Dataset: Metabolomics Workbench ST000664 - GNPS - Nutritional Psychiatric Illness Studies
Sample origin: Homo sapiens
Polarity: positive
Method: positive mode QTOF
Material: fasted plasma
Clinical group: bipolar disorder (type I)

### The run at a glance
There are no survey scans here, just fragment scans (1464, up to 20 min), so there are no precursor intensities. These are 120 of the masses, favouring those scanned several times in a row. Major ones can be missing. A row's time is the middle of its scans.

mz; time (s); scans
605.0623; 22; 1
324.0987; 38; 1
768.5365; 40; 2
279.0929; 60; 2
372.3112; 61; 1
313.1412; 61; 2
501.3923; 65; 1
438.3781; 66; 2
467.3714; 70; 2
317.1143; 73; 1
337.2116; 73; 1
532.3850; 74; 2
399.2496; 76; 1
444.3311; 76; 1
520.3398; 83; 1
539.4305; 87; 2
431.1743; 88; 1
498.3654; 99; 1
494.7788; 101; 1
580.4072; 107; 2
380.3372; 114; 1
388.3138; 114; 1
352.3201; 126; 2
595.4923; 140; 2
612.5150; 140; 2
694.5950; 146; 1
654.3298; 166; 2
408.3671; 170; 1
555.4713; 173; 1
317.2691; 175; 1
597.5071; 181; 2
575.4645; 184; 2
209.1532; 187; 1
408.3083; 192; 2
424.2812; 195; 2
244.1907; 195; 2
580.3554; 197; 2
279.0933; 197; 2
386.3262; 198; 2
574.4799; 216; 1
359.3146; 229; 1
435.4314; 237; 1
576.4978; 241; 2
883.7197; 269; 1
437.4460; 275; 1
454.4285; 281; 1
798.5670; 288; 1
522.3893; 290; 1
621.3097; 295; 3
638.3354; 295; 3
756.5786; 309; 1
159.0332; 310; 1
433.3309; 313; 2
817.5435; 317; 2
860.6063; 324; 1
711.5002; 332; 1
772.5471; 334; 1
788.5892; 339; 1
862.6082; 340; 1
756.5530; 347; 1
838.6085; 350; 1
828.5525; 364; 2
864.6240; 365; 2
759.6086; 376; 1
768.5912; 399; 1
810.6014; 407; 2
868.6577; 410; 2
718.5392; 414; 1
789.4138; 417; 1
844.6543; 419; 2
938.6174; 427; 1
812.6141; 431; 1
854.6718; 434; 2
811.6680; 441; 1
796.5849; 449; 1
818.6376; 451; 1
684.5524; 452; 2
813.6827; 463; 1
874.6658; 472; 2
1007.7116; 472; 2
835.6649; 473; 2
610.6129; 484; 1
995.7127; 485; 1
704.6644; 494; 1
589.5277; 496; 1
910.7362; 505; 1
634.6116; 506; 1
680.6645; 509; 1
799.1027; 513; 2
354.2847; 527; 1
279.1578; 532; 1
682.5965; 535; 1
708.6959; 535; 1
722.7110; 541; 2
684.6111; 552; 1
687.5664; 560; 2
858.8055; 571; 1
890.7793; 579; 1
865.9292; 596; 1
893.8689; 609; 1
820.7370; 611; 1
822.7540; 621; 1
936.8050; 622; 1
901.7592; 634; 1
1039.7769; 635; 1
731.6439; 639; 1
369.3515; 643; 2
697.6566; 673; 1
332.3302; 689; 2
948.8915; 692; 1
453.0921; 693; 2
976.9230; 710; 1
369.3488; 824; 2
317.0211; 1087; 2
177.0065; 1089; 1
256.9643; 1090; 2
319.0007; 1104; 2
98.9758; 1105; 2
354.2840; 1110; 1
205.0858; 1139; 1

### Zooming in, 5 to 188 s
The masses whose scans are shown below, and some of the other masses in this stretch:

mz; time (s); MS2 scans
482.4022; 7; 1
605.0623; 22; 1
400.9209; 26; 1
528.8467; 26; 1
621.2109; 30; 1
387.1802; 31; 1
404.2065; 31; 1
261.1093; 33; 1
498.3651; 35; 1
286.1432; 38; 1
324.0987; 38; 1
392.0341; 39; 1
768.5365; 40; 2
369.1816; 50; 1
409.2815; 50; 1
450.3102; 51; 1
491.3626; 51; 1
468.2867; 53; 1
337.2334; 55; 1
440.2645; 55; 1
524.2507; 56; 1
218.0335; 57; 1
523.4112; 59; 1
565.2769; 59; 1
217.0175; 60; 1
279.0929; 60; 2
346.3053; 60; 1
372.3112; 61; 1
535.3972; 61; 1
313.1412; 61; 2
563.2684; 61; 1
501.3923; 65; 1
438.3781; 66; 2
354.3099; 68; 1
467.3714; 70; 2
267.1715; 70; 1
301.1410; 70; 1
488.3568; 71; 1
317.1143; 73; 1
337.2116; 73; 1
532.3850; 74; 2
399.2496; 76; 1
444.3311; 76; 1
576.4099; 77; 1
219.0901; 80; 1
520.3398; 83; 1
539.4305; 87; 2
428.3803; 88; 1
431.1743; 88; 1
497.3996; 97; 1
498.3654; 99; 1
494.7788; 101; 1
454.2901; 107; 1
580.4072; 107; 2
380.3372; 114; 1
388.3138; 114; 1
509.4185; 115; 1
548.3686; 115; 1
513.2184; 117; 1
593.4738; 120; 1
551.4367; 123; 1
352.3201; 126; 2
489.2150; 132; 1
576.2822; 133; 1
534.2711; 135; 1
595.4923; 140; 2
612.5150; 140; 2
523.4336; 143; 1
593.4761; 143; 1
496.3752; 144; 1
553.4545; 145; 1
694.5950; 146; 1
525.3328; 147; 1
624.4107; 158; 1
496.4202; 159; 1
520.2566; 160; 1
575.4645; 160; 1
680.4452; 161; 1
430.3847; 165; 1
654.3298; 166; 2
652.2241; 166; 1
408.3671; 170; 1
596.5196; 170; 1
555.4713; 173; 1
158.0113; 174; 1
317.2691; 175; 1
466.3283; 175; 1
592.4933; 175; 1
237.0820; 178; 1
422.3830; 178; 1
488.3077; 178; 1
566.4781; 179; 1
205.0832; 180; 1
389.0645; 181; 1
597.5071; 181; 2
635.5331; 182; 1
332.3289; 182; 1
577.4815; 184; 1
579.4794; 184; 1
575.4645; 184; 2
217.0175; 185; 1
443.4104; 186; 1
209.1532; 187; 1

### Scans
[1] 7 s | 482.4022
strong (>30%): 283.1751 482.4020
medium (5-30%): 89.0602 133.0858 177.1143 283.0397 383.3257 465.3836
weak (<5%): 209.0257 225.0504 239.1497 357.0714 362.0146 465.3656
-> Likely formula C25H52O7 ([M+NH4]+, ion C25H56NO7+). Confidence 0.92. Likely class: Organooxygen compounds.
Candidates for C25H52O7 [M+NH4]+, with the chance of each:
  CCCCCCCCCCCCCOCCOCCOCCOCCOCCOCCO, p=20%
  CCCCCCCCCCCC(C)OCCOCCOCCOCCOCCOCCO (in silico), p=10%
  something else, p=70%
Peaks:
  m/z 482.4020 precursor
  m/z 465.3836 C25H53O7+ (NH3 lost)
  m/z 283.1751 C12H27O7+ (C13H29N lost)
  m/z 239.1497 C10H23O6+

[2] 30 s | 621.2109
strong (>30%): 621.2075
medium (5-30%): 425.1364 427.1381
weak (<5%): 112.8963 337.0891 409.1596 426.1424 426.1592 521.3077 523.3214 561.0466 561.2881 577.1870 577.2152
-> Formula candidates: C37H33O9+ 0.37; C25H37N2O16+ 0.13.

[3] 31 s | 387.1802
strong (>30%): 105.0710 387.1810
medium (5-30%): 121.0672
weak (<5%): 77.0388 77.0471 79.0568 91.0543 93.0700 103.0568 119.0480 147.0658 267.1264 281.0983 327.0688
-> [M+H]+ of C22H26O6; best candidate, uncertain: Cc1ccc(C2OC3COC(c4ccc(C)cc4)OC3C(C(O)CO)O2)cc1. This scan alone may not settle the call. Confidence 0.56.
Candidates for C22H26O6 [M+H]+, with the chance of each:
  Cc1ccc(C2OC3COC(c4ccc(C)cc4)OC3C(C(O)CO)O2)cc1, p=56%
  Cc1ccc(COC2OC3COC(c4ccc(C)cc4)OC3C(O)C2O)cc1, p=4%
  something else, p=40%
Peaks:
  m/z 387.1810 precursor
  m/z 105.0710 C8H9+

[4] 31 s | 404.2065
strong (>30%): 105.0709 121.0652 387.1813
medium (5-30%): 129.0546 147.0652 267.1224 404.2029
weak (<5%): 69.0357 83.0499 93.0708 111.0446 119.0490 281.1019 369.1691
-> Elutes with scan 3, and the two masses fit one molecule, C22H26O6, as [M+H]+ there and [M+NH4]+ here. The ion is then C22H30NO6+.
Candidates for C22H26O6 [M+NH4]+, with the chance of each:
  Cc1ccc(C2OC3COC(c4ccc(C)cc4)OC3C(C(O)CO)O2)cc1, p=47%
  Cc1cccc(C2OC3COC(c4cccc(C)c4)OC3C(C(O)CO)O2)c1, p=6%
  Cc1ccccc1C1OC2COC(c3ccccc3C)OC2C(C(O)CO)O1, p=5%
  Cc1ccc(C2OCC(C3OC(c4ccc(C)cc4)OC3C(O)CO)O2)cc1, p=4%
  something else, p=38%
Peaks:
  m/z 404.2029 precursor
  m/z 387.1813 C22H27O6+ (NH3 lost)
  m/z 267.1224 C14H19O5+ (C8H11NO lost)
  m/z 147.0652 C6H11O4+
  m/z 129.0546 C6H9O3+
  m/z 121.0652 C8H9O+
  m/z 105.0709 C8H9+
  m/z 93.0708 C7H9+

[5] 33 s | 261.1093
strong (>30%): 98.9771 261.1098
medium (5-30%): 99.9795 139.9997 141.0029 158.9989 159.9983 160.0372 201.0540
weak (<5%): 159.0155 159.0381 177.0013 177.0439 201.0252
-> The ion is C13H18NaO4+. This ion alone may not settle the call.

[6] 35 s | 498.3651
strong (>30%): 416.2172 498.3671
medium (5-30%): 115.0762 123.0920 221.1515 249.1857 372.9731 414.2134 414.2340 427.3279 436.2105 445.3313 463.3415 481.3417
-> Best ion formula, uncertain: C24H52NO9+. The call may need more than this one scan. Some main peaks are unassigned, so the spectrum may be mixed.

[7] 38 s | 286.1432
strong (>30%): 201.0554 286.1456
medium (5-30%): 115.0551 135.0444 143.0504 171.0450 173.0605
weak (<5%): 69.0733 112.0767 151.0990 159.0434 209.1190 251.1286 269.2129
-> Putatively Piperine (C17H19NO3, [M+H]+): C(C=Cc1ccc2c(c1)OCO2)=CC(=O)N1CCCCC1. Belongs to Alkaloids and derivatives.
Peaks:
  m/z 286.1456 precursor
  m/z 201.0554 C12H9O3+ (piece *C(=O)C=CC=Cc1ccc2c(c1)OCO2)
  m/z 173.0605 C11H9O2+ (piece *C=CC=Cc1ccc2c(c1)OCO2)
  m/z 171.0450 C11H7O2+ (C6H13NO lost)
  m/z 159.0434 C10H7O2+ (C7H13NO lost)
  m/z 143.0504 C10H7O+ (C7H13NO2 lost)
  m/z 135.0444 C8H7O2+ (C9H13NO lost)
  m/z 115.0551 C9H7+ (C8H13NO3 lost)

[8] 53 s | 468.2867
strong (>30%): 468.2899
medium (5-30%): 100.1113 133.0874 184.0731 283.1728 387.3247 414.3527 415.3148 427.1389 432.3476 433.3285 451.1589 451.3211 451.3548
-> Low-mass fragments fit 100.1113 C6H14N+.

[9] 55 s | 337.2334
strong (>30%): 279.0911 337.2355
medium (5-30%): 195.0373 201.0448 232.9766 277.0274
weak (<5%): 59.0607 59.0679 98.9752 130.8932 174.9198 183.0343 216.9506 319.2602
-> Best ion formula, uncertain: C18H34NaO4+. This ion alone may not settle the call.

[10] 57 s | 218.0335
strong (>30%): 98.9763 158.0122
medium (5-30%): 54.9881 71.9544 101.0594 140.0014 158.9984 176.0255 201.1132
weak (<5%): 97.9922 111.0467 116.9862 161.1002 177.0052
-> Likely calcium adduct ion: CaC6H12NO5+. Confidence 0.62.

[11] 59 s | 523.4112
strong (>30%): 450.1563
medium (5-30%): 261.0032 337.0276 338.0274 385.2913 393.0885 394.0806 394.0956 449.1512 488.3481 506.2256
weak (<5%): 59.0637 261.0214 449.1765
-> Best ion formula, uncertain: C30H55N2O5+. This ion alone may not settle the call. Some main peaks are unassigned, so the spectrum may be mixed.

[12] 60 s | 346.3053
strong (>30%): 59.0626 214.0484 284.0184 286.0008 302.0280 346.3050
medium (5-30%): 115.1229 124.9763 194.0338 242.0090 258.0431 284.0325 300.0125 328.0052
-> Low-mass fragments fit 115.1229 C6H15N2+.

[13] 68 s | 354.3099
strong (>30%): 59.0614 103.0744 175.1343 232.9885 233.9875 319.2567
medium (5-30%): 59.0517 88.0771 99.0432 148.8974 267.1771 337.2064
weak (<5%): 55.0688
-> Low-mass fragments fit 88.0771 C4H10NO+, 59.0614 C2H7N2+.

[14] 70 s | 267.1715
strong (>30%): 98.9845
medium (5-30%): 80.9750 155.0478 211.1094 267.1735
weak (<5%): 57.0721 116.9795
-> C12H27O4P, seen as [M+H]+; assigned to Tributyl phosphate, CCCCOP(=O)(OCCCC)OCCCC. Confidence 0.92. Likely class: Organic phosphoric acids and derivatives.
Candidates for C12H27O4P [M+H]+, with the chance of each:
  Tributyl phosphate, CCCCOP(=O)(OCCCC)OCCCC, p=92%
  something else, p=8%
Peaks:
  m/z 267.1735 precursor
  m/z 211.1094 C8H20O4P+ (piece *OP(=O)(OCCCC)OCCCC)
  m/z 155.0478 C4H12O4P+ (C8H16 lost)
  m/z 98.9845 H4O4P+ (C12H24 lost)
  m/z 80.9750 H2O3P+ (C12H26O lost)

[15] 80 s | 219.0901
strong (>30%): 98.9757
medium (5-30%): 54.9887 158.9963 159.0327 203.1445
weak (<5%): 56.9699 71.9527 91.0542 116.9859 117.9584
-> Likely metal adduct ion. Confidence 0.71.

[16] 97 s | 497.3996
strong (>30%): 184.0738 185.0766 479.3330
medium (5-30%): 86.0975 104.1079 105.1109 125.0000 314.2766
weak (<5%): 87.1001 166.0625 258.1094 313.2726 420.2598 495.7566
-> Low-mass fragments fit 104.1079 C5H14NO+, 86.0975 C5H12N+. Possible markers: 104.1079 (choline).

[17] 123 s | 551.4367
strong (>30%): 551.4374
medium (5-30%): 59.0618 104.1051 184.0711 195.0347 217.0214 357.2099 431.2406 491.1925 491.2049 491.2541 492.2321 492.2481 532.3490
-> Low-mass fragments fit 59.0618 C2H7N2+.

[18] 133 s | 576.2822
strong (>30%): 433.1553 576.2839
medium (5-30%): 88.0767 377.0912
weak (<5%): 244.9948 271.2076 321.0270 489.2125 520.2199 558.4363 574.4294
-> Formula candidates: C27H46NO10S+ 0.16. Low-mass fragments fit 88.0767 C4H10NO+.

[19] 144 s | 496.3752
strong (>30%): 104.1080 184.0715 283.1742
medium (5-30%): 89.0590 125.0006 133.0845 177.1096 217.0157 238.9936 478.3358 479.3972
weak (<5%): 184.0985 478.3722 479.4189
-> Low-mass fragments fit 104.1080 C5H14NO+, 89.0590 C4H9O2+. Possible markers: 104.1080 (choline).

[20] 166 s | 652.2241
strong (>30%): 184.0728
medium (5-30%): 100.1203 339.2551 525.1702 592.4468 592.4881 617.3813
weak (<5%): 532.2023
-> Formula candidates: C30H38NO15+ 0.12.

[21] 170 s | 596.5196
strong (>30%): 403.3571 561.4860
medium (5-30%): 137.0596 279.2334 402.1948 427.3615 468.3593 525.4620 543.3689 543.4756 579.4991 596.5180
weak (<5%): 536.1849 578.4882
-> Best ion formula, uncertain: C36H70NO5+. This scan alone may not settle the call. Confidence 0.69.
Peaks:
  m/z 579.4991 C36H67O5+ (NH3 lost)
  m/z 561.4860 C36H65O4+ (H2O + NH3 lost)
  m/z 543.4756 C36H63O3+ (2 H2O + NH3 lost)
  m/z 279.2334 C18H31O2+
  m/z 137.0596 C8H9O2+

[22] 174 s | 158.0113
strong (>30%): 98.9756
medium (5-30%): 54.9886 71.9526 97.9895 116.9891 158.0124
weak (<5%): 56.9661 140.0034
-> Likely inorganic or metal-containing ion. Confidence 0.80.

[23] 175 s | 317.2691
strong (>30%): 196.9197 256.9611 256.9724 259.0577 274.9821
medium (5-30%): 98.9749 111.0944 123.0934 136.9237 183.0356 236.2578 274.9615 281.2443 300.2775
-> The ion is C18H37O4+. This scan alone may not settle the call. Some main peaks are unassigned, so the spectrum may be mixed.

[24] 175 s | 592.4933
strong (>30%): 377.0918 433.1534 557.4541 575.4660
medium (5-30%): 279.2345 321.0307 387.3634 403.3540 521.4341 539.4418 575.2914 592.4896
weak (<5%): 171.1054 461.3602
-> Likely formula C36H62O5 ([M+NH4]+, ion C36H66NO5+). Confidence 0.84.
Peaks:
  m/z 592.4896 precursor
  m/z 575.4660 C36H63O5+ (NH3 lost)
  m/z 557.4541 C36H61O4+ (H2O + NH3 lost)
  m/z 521.4341 C36H57O2+
  m/z 387.3634 C27H47O+
  m/z 279.2345 C18H31O2+

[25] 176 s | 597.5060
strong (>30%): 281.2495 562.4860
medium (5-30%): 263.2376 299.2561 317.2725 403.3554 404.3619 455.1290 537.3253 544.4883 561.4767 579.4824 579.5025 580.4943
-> The ion is C36H69O6+. This ion alone may not settle the call.

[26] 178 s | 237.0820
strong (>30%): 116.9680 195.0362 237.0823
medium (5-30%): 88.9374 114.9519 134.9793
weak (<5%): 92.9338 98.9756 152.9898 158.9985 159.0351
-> Likely inorganic or metal-containing ion. Confidence 0.93.

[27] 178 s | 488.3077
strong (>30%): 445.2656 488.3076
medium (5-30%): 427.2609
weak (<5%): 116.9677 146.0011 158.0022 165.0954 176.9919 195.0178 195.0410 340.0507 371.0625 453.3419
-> The ion is C23H48NNaO6P+. This scan alone may not settle the call.

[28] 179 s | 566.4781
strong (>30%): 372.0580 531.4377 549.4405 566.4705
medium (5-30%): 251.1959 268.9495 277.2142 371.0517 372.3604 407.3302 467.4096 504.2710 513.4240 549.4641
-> Best ion formula, uncertain: C34H64NO5+.

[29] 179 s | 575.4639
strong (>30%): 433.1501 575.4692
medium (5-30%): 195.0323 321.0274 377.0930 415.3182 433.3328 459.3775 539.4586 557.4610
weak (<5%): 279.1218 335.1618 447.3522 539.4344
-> Best ion formula, uncertain: C36H63O5+. This scan alone may not settle the call.

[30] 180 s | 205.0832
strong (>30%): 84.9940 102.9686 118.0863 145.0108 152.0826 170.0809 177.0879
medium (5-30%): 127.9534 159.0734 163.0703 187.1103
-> Precursor loses CO to 177.0879. Low-mass fragments fit 118.0863 C5H12NO2+.

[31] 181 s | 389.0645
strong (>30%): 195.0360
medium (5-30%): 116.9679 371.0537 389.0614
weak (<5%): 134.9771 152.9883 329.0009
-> The ion at 195.0360 would be the monomer if this is a proton-bound dimer. Precursor loses H2O to 371.0537.

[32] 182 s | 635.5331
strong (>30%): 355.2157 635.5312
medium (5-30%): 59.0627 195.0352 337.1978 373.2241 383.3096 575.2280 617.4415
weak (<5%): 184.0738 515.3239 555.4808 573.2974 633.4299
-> Best ion formula, uncertain: C38H71N2O5+. This ion alone may not settle the call.

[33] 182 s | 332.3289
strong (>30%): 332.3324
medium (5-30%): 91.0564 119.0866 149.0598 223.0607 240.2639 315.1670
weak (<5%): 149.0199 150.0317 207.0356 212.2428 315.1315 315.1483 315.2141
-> The ion is C23H42N+. This scan alone may not settle the call.

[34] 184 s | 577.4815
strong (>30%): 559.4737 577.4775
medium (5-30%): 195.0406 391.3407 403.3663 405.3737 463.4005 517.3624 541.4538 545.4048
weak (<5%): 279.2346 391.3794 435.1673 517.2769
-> Formula candidates: C31H65N2O7+ 0.24. Precursor loses H2O to 559.4737.

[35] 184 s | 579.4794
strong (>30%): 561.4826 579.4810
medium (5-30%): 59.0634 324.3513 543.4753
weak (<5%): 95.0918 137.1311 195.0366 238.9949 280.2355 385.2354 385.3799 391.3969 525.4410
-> Best ion formula, uncertain: C36H65O5+. What was isolated is the M+2 isotope of that ion.

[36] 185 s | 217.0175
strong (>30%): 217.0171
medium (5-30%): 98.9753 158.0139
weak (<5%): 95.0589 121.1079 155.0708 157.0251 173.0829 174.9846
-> Likely iron adduct ion: FeC10H11NO+. Confidence 0.55.

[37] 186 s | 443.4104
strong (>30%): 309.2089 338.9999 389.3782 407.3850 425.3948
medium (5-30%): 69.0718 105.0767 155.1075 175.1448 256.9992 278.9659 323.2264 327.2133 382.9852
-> Best ion formula, uncertain: C27H55O4+.

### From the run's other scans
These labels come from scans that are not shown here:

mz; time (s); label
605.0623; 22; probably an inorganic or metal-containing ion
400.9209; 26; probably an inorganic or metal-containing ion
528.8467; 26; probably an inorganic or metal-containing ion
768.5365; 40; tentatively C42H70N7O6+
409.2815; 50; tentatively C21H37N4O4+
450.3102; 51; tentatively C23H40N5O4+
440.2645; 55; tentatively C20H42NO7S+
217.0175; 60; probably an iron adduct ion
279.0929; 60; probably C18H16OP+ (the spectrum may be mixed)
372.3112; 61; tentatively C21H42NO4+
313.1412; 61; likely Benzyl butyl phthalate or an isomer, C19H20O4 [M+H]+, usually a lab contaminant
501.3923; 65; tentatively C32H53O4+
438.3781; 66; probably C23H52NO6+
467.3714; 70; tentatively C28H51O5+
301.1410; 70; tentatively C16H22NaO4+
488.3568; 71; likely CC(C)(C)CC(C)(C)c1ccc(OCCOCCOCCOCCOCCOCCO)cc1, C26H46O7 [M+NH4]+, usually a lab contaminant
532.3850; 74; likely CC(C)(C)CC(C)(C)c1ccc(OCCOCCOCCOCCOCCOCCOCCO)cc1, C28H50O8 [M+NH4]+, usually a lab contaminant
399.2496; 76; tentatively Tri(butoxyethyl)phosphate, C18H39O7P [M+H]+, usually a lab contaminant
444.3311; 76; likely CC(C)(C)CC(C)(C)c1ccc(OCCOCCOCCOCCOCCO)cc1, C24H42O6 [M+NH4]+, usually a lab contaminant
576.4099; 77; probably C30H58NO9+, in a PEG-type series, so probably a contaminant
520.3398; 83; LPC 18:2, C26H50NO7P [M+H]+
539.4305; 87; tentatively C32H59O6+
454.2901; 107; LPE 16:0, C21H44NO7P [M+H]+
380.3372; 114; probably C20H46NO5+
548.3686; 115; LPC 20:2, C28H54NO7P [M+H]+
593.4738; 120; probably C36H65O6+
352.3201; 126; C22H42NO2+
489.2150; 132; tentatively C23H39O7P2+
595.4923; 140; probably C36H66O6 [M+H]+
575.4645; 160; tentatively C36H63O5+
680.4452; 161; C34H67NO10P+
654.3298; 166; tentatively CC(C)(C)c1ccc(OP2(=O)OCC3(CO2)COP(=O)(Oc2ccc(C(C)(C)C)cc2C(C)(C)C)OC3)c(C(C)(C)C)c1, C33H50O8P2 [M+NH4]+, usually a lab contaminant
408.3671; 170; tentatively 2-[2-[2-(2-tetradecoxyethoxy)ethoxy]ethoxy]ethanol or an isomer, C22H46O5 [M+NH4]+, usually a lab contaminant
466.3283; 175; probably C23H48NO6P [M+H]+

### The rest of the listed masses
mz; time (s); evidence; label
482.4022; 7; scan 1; probably C25H52O7 [M+NH4]+
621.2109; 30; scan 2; no label
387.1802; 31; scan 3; tentatively Cc1ccc(C2OC3COC(c4ccc(C)cc4)OC3C(C(O)CO)O2)cc1, C22H26O6 [M+H]+
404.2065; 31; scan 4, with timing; probably [M+NH4]+ of the molecule that gives 387.1802 (C22H26O6)
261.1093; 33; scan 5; probably C13H18NaO4+
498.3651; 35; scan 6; tentatively C24H52NO9+ (the spectrum may be mixed)
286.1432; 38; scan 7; putatively Piperine, C17H19NO3 [M+H]+
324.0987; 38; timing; probably [M+K]+ of the molecule that gives 286.1432 (putatively Piperine)
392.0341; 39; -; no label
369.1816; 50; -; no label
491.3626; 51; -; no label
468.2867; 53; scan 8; no label
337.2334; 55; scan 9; tentatively C18H34NaO4+
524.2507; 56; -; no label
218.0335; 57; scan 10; probably a calcium adduct ion
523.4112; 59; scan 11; tentatively C30H55N2O5+ (the spectrum may be mixed)
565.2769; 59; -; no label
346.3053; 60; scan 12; no label
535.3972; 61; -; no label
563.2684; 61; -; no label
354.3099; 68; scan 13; no label
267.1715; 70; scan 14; Tributyl phosphate, C12H27O4P [M+H]+, usually a lab contaminant
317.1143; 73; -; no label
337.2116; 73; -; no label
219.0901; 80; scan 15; probably a metal adduct ion
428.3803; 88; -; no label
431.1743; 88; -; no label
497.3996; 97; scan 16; no label
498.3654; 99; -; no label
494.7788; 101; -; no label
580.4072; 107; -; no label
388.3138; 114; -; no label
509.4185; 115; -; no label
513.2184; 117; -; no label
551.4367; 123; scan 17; no label
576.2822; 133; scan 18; no label
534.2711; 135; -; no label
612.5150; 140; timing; probably [M+NH4]+ of the molecule that gives 595.4923 (C36H66O6)
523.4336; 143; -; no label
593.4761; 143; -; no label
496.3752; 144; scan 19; no label
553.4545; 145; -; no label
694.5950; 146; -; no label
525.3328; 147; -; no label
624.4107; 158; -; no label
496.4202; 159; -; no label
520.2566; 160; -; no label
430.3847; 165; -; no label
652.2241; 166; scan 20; no label
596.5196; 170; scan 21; tentatively C36H70NO5+
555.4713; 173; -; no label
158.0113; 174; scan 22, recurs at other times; probably an inorganic or metal-containing ion (perhaps background, or a peak's tail)
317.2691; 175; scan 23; probably C18H37O4+ (the spectrum may be mixed)
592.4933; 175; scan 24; probably C36H62O5 [M+NH4]+
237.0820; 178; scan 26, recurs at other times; probably an inorganic or metal-containing ion (perhaps background, or a peak's tail)
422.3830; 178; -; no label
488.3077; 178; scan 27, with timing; probably [M+Na]+ of the molecule that gives 466.3283 (C23H48NO6P)
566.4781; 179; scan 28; tentatively C34H64NO5+
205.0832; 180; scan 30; no label
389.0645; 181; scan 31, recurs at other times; no label (perhaps background, or a peak's tail)
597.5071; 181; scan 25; probably C36H69O6+
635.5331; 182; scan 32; tentatively C38H71N2O5+
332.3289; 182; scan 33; probably C23H42N+
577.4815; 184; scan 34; no label
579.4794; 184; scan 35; perhaps an isotope peak of C36H65O5+
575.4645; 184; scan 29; tentatively C36H63O5+
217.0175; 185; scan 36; probably an iron adduct ion
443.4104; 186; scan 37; tentatively C27H55O4+
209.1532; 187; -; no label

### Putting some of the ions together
- At 31 s, 2 masses probably come from one molecule, tentatively Cc1ccc(C2OC3COC(c4ccc(C)cc4)OC3C(C(O)CO)O2)cc1 (C22H26O6): 387.1802 [M+H]+ and 404.2065 [M+NH4]+.
- At 38 s, 2 masses probably come from one molecule, putatively Piperine (C17H19NO3): 286.1432 [M+H]+ and 324.0987 [M+K]+.
- At 140 s, 2 masses probably come from one molecule, C36H66O6: 595.4923 [M+H]+ and 612.5150 [M+NH4]+.
- At 175 s, 2 masses probably come from one molecule, C23H48NO6P: 466.3283 [M+H]+ and 488.3077 [M+Na]+.